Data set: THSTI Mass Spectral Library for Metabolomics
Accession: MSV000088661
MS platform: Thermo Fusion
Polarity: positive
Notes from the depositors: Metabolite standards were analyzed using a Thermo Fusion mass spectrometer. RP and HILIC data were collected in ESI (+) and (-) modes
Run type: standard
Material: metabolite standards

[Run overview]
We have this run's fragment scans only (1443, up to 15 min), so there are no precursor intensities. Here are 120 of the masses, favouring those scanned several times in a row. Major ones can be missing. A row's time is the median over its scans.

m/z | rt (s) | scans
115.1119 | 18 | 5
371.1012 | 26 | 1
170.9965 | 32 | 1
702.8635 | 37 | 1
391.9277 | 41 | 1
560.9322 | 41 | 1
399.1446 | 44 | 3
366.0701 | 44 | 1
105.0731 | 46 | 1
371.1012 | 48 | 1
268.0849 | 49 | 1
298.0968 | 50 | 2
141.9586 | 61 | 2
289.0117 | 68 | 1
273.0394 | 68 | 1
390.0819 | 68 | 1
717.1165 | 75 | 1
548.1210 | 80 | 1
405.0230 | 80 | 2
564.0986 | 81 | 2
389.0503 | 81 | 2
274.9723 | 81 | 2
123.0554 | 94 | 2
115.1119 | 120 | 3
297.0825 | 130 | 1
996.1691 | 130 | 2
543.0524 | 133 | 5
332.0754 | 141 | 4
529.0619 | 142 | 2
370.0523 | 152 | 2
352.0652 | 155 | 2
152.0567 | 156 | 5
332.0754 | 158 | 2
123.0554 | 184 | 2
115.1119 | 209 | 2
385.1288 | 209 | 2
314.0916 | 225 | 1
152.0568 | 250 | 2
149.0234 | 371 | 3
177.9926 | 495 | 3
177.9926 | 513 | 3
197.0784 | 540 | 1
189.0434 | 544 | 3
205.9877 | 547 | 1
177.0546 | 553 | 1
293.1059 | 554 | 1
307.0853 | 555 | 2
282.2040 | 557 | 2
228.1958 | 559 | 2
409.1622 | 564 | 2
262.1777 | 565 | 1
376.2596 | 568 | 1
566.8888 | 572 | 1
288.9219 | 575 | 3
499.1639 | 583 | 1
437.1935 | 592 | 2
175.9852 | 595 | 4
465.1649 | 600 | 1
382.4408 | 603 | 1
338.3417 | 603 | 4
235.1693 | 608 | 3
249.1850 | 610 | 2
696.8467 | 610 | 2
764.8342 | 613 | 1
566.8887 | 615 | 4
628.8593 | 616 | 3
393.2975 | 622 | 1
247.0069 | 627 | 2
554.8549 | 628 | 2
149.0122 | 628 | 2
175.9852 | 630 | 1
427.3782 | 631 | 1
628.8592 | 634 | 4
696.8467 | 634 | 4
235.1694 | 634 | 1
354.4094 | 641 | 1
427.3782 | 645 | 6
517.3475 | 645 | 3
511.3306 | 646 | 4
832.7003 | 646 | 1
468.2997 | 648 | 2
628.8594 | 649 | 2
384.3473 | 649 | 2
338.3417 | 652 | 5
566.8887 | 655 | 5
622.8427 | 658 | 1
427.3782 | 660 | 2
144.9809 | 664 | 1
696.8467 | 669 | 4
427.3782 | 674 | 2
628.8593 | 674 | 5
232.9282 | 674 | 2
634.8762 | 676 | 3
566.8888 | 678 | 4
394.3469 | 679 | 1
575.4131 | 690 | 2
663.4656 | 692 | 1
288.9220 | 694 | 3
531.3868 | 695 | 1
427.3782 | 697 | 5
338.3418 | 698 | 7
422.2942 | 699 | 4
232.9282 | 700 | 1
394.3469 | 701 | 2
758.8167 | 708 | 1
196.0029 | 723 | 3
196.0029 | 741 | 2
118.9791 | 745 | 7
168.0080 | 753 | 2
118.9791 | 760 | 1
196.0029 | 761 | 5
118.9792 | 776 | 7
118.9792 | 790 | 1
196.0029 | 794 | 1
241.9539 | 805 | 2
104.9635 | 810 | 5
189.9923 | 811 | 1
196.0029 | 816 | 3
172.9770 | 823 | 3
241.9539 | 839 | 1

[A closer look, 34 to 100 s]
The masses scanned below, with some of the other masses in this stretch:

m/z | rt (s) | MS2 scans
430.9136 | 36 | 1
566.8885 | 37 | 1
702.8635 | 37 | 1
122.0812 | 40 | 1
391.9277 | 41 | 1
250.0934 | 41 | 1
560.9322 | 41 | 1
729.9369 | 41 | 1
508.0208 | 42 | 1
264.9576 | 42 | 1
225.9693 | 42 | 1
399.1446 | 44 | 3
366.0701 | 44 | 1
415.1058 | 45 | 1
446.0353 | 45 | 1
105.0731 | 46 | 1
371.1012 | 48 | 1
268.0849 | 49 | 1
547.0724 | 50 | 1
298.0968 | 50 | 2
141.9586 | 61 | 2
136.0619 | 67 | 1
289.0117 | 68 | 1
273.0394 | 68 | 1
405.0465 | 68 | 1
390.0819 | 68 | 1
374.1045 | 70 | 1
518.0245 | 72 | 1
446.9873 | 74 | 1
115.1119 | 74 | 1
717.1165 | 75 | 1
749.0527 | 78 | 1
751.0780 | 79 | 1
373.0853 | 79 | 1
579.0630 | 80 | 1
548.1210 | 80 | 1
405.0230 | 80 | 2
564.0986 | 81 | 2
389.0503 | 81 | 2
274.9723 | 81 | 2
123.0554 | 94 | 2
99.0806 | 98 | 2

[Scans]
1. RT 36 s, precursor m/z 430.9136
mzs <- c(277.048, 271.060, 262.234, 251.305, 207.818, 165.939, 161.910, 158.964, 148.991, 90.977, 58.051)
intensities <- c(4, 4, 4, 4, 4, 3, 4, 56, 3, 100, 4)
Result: Reads as salt cluster ion. Estimated probability 0.65.

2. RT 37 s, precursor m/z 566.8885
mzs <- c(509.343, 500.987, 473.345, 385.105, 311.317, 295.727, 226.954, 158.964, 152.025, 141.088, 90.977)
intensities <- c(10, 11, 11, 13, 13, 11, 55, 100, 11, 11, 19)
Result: Reads as salt cluster ion. Estimated probability 0.80.

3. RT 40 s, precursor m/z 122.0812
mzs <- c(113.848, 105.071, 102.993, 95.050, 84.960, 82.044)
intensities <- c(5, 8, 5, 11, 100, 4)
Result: Ion formula probably C4H12NO3+. Much of the strong signal is not assigned to this ion.

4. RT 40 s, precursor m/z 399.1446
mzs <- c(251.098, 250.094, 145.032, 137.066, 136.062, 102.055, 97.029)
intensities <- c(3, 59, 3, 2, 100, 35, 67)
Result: C15H22N6O5S, seen as [M+H]+. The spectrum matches S-adenosyl-L-methionine, c1(N)ncnc2c1ncn2C1OC(C[S+](C)CCC(N)C(=O)[O-])C(O)C1O (MSI level 2).
Peak assignments:
- 97.029 C5H5O2+
- 102.055 C4H8NO2+
- 136.062 C5H6N5+ protonated adenine
- 250.094 C10H12N5O3+ (piece *CC1OC(n2cnc3c(N)ncnc32)C(O)C1O)

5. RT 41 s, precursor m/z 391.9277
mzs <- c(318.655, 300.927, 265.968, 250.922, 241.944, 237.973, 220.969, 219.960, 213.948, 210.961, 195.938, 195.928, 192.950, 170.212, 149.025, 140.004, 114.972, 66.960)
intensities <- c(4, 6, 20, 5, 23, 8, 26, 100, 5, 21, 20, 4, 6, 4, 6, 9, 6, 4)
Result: Reads as inorganic or metal-containing ion. Estimated probability 0.65.

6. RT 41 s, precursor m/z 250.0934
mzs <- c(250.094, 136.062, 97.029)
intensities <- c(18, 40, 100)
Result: Ion formula C10H12N5O3+; adduct and structure open. May be an in-source fragment. Estimated probability 0.98.
Peak assignments:
- 97.029 C5H5O2+ (loss of C5H7N5O)
- 136.062 C5H6N5+ (loss of C5H6O3)
- 250.094 C10H12N5O3+ precursor

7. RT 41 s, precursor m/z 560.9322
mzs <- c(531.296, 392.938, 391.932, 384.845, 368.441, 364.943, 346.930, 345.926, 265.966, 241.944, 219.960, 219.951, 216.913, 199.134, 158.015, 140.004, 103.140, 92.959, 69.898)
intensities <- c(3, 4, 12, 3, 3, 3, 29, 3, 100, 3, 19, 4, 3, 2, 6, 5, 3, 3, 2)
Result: Reads as inorganic or metal-containing ion. Estimated probability 0.65.

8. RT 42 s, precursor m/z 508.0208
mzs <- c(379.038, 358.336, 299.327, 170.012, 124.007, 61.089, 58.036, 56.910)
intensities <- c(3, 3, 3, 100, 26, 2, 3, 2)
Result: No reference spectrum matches. Formula candidates: C17H18NO13S2+, score 0.29.

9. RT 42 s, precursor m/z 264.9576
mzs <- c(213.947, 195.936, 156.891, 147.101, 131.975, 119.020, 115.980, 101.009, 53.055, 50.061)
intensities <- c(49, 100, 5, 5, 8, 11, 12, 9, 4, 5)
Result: Reads as inorganic or metal-containing ion. Estimated probability 0.65.

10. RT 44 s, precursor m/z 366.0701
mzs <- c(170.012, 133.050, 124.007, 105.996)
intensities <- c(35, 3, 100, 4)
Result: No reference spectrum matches. Formula candidates: C11H17N3O9P+, score 0.44.

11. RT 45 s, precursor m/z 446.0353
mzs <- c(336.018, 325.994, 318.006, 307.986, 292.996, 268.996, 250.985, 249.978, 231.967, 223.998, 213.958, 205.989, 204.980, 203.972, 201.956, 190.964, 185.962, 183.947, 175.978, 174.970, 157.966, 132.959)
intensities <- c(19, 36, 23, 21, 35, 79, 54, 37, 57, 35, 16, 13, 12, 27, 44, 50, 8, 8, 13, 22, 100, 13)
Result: Reads as inorganic or metal-containing ion. Estimated probability 0.65.

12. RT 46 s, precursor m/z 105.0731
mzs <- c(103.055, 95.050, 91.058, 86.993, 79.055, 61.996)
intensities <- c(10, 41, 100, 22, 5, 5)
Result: Likely formula C5H12S ([M+H]+, ion C5H13S+). Estimated probability 0.72.
Structure candidates for C5H12S [M+H]+, most likely first:
- 1-Pentanethiol, CCCCCS: 0.17
- Butyl methyl sulfide, CCCCSC: 0.03
- not listed: 0.80
Peak assignments:
- 91.058 C4H11S+ (loss of CH2)

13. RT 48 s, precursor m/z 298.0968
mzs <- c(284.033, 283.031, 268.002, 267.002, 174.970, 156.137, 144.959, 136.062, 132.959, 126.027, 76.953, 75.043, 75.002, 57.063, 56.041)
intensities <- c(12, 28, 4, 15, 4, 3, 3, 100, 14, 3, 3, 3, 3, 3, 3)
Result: Ion formula probably C11H16N5O3S+. Estimated probability 0.59.
Structure candidates for C11H15N5O3S [M+H]+, most likely first:
- 5'-methylthioadenosine, CSCC1OC(n2cnc3c(N)ncnc32)C(O)C1O: 0.13
- not listed: 0.87
Peak assignments:
- 136.062 C5H6N5+ (loss of C6H10O3S)

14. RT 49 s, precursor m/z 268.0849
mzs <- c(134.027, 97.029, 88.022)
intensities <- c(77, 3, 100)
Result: Likely formula C9H17NO6S ([M+H]+, ion C9H18NO6S+). Estimated probability 0.82.
Structure candidates for C9H17NO6S [M+H]+, most likely first:
- S-Ribosyl-homocysteine, NC(CCSCC1OC(O)C(O)C1O)C(=O)O: 0.45
- NC(CCSCC(O)C(O)C(=O)CO)C(=O)O: 0.05
- not listed: 0.50
Peak assignments:
- 88.022 C3H6NS+ (loss of C6H12O6)
- 134.027 C4H8NO2S+ (loss of C5H10O4)

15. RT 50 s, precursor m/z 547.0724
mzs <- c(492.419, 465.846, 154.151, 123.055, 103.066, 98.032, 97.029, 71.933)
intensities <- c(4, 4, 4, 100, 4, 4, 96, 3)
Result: Ion formula probably C16H25N2O15P2+. Estimated probability 0.87.
Peak assignments:
- 97.029 C5H5O2+
- 123.055 C6H7N2O+

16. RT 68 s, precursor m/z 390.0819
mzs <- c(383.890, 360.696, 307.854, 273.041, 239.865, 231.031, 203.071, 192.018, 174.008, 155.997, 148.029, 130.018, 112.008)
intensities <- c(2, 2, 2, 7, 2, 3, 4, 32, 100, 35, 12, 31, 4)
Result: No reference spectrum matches. Formula candidates: C16H16ClF3N3O3+, score 0.15.

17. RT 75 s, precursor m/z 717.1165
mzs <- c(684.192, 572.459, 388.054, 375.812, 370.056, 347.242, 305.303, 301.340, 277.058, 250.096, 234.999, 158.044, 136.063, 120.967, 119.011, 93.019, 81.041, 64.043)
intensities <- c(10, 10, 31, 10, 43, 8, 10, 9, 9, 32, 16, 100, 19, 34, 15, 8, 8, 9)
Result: Ion formula C20H28N10NaO14P2+; adduct and structure open. Estimated probability 0.98.
Peak assignments:
- 158.044 C5H5N5Na+

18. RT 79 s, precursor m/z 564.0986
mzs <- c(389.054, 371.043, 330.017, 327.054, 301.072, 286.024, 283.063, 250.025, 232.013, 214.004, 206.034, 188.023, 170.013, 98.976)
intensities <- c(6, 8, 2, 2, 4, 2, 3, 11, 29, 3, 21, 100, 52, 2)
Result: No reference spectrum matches. Formula candidates: C16H28N3O15P2+, score 0.74. If right, neutral C16H27N3O15P2, [M+H]+. If C16H28N3O15P2+: assigned product ions: 389.054 C15H19O8P2+, 232.013 C4H12NO6P2+, 206.034 C3H14NO5P2+, 188.023 C3H12NO4P2+, 170.013 C3H10NO3P2+.

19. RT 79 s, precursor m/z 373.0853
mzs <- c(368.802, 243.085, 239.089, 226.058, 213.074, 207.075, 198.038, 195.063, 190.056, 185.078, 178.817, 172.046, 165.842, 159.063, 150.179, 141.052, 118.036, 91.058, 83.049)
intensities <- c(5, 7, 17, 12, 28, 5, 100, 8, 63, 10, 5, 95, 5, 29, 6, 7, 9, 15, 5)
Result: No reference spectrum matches. Formula candidates: C12H18N2NaO10+, score 0.24. Small ions: 83.049 C5H7O+.

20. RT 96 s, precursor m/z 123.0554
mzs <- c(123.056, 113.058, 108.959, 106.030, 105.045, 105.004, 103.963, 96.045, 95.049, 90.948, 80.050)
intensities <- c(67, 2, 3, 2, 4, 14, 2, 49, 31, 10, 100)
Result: Tentatively Nicotinamide, NC(=O)c1cccnc1 or a related isomer (C6H6N2O, [M+H]+). Estimated probability 0.56.
Structure candidates for C6H6N2O [M+H]+, most likely first:
- Nicotinamide, NC(=O)c1cccnc1: 0.39
- Isonicotinamide, NC(=O)c1ccncc1: 0.05
- N-(azepin-2-ylidene)hydroxylamine, ON=c1cccccn1: 0.04
- not listed: 0.52
Peak assignments:
- 80.050 C5H6N+ (loss of HNCO)
- 96.045 C5H6NO+ (loss of HCN)
- 105.045 C6H5N2+ (loss of H2O)
- 123.056 C6H7N2O+ precursor

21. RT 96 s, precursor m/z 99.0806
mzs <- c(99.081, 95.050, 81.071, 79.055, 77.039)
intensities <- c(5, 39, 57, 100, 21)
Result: Likely formula C6H10O ([M+H]+, ion C6H11O+).

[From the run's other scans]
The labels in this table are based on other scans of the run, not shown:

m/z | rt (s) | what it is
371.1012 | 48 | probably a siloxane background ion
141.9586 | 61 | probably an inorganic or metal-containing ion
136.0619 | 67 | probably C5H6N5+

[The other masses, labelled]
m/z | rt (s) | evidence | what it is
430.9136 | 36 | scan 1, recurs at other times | probably a salt cluster ion (perhaps background, or a peak's tail)
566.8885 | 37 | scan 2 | probably a salt cluster ion
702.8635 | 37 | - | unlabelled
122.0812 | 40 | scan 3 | tentatively C4H12NO3+ (the spectrum may be mixed)
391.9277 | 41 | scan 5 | probably an inorganic or metal-containing ion
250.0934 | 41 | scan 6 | probably C10H12N5O3+
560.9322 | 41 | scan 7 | probably an inorganic or metal-containing ion
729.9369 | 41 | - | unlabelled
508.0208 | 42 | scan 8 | unlabelled
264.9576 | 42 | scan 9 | probably an inorganic or metal-containing ion
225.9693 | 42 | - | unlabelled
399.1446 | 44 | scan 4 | putatively S-adenosyl-L-methionine, C15H22N6O5S [M+H]+
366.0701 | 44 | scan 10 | unlabelled
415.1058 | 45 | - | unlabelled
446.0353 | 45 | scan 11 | probably an inorganic or metal-containing ion
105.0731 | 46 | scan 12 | probably C5H12S [M+H]+
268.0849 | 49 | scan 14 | probably C9H17NO6S [M+H]+
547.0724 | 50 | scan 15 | tentatively C16H25N2O15P2+
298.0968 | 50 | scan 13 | tentatively C11H16N5O3S+
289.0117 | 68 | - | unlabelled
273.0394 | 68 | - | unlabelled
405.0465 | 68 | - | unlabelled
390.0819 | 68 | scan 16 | unlabelled
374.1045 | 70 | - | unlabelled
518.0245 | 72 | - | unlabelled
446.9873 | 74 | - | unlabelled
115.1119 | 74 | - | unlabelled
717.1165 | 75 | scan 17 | C20H28N10NaO14P2+
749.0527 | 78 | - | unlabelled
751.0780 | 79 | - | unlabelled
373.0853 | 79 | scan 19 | unlabelled
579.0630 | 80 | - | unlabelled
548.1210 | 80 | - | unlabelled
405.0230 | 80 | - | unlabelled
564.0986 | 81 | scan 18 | unlabelled
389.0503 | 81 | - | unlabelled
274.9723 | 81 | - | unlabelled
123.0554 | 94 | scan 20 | tentatively Nicotinamide or an isomer, C6H6N2O [M+H]+
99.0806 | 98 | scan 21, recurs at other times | probably C6H10O [M+H]+ (perhaps background, or a peak's tail)